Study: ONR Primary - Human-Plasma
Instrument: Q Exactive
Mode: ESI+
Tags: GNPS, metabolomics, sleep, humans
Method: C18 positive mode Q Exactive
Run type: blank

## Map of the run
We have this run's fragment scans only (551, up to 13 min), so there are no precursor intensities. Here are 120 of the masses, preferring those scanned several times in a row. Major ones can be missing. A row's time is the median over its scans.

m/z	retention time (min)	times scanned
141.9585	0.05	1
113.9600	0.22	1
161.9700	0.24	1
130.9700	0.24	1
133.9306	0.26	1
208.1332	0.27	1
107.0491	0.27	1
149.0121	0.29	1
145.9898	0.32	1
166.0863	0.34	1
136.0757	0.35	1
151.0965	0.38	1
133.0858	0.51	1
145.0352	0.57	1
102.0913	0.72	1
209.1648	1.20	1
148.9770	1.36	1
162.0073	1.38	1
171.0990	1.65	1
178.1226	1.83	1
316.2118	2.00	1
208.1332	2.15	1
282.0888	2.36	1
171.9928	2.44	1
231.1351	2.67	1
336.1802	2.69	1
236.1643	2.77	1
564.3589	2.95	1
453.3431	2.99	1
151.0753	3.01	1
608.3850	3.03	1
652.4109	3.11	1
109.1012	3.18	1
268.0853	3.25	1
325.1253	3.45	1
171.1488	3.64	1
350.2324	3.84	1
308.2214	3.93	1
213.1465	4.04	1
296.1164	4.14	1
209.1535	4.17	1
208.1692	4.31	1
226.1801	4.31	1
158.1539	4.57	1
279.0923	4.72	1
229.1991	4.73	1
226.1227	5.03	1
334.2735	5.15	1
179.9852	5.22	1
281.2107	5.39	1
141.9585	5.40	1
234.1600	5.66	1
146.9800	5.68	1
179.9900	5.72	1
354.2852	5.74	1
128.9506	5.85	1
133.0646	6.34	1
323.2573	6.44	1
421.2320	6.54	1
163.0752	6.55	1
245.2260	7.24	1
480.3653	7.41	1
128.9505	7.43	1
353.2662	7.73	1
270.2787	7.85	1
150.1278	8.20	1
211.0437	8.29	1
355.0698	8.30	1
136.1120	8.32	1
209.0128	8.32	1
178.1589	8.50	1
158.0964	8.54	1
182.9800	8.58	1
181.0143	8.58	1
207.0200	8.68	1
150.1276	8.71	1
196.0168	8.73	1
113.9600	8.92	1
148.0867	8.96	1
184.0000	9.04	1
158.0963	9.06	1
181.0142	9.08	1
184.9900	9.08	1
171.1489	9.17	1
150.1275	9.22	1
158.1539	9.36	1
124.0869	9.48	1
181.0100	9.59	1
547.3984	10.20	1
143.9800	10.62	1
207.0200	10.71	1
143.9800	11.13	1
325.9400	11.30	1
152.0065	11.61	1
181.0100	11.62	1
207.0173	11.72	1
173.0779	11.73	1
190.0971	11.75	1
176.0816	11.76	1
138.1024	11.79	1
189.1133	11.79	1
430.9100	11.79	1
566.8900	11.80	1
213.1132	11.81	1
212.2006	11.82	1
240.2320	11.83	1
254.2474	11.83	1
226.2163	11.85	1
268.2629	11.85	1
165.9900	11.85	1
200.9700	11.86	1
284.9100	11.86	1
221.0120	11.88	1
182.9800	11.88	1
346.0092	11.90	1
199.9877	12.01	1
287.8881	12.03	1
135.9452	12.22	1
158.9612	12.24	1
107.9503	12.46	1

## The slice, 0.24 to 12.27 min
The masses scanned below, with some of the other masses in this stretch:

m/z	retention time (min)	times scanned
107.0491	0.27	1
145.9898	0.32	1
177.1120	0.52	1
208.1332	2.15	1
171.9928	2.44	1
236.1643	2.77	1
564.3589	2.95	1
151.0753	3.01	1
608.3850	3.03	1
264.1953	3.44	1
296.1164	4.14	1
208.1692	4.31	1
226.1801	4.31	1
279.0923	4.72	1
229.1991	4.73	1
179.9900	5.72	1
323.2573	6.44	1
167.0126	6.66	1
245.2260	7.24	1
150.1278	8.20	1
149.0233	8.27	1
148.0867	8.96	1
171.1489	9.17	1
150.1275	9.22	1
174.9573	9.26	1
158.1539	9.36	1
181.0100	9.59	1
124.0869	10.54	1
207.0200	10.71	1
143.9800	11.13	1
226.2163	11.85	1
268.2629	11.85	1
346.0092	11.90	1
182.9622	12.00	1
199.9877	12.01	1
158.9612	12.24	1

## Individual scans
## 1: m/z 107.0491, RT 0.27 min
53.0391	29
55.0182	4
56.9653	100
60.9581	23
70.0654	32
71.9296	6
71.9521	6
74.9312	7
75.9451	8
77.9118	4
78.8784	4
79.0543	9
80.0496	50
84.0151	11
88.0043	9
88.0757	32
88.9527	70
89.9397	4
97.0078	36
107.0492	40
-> No formula scored well. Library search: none.

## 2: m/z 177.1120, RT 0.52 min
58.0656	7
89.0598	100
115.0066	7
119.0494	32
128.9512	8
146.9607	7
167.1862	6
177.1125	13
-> The ion is C8H17O4+.
Assigned peaks:
  177.1125 C8H17O4+ precursor
  89.0598 C4H9O2+

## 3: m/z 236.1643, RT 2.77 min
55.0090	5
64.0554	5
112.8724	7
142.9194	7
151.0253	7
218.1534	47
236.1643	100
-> The ion is C14H22NO2+.
Assigned peaks:
  236.1643 C14H22NO2+ precursor
  218.1534 C14H20NO+

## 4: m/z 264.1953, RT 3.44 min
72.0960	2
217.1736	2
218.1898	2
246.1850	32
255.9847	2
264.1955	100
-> Likely formula C16H25NO2 ([M+H]+, ion C16H26NO2+).
Possible structures for C16H25NO2 [M+H]+ (probability):
  Fawcettimine, CC1CC2CC(=O)C3CCCN4CCCC23C4(O)C1, p=28%
  Lycodoline, CC1CC2CC(=O)C3CCCN4CCCC2(O)C34C1, p=15%
  Flabelliformine (Clavatine), CC1CC2CC(=O)C3(O)CCCN4CCCC2C43C1, p=9%
  CC1CCC2(O)N3CCCC4C(=O)CC1C42CCC3, p=3%
  not listed, p=45%
Assigned peaks:
  264.1955 C16H26NO2+ precursor
  246.1850 C16H24NO+
  218.1898 C15H24N+

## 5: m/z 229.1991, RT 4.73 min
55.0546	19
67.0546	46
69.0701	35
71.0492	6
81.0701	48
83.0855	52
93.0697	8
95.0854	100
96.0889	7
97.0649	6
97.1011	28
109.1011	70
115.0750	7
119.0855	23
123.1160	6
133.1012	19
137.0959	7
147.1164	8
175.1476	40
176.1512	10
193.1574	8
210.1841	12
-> The ion is C13H26NO2+. The selected precursor is its M+1 isotope peak.

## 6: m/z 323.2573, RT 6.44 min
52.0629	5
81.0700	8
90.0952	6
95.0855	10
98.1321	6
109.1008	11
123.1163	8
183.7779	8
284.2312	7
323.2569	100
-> The ion is C20H35O3+.
Assigned peaks:
  323.2569 C20H35O3+ precursor
  123.1163 C9H15+
  109.1008 C8H13+
  95.0855 C7H11+
  81.0700 C6H9+

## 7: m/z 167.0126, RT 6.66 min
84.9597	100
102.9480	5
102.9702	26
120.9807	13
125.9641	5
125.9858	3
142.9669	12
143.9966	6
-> Likely inorganic or metal-containing ion.

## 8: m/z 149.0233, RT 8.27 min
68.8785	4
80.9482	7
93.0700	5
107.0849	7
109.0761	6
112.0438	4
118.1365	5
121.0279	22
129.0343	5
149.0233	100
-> Tentative composition C8H5O3+.

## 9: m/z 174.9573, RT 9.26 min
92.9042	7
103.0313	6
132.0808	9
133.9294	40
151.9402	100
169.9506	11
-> Likely inorganic or metal-containing ion.

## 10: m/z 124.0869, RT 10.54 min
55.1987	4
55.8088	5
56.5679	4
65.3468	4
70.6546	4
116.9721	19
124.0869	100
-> Tentative composition C6H10N3+. A better scan would help confirm this.

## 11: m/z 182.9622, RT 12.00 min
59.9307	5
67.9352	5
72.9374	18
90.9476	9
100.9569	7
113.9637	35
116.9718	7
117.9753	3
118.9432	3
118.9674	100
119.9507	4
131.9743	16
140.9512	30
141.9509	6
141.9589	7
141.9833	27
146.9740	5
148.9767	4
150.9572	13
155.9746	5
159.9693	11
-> Likely inorganic or metal-containing ion.

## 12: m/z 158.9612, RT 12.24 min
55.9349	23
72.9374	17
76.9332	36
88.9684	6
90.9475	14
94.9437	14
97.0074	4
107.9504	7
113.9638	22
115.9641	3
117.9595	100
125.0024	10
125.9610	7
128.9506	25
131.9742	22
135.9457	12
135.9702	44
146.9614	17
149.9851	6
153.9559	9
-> Likely inorganic or metal-containing ion.

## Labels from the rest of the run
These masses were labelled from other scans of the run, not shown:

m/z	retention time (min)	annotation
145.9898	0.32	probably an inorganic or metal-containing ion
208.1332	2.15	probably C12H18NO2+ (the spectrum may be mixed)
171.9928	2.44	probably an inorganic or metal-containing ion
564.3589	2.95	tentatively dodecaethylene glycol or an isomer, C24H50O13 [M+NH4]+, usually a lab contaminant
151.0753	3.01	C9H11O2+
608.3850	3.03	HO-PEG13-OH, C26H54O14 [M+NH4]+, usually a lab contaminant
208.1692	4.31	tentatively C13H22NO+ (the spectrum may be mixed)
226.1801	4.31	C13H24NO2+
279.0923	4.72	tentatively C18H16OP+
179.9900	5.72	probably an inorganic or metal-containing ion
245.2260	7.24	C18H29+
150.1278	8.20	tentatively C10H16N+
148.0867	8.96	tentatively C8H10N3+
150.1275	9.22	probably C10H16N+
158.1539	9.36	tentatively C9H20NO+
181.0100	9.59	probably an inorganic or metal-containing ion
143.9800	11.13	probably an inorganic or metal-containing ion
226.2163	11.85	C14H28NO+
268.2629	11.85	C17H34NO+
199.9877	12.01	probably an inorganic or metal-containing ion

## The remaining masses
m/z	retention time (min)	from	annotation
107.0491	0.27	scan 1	unassigned
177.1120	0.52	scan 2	C8H17O4+
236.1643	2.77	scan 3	C14H22NO2+
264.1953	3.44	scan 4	probably C16H25NO2 [M+H]+
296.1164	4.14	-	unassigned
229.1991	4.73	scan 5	perhaps an isotope peak of C13H26NO2+
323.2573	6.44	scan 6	C20H35O3+
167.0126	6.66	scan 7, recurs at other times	probably an inorganic or metal-containing ion (perhaps background, or a peak's tail)
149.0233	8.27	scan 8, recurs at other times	tentatively C8H5O3+ (perhaps background, or a peak's tail)
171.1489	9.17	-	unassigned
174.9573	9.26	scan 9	probably an inorganic or metal-containing ion
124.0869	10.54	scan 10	tentatively C6H10N3+
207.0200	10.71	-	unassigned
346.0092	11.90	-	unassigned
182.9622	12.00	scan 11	probably an inorganic or metal-containing ion
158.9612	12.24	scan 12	probably an inorganic or metal-containing ion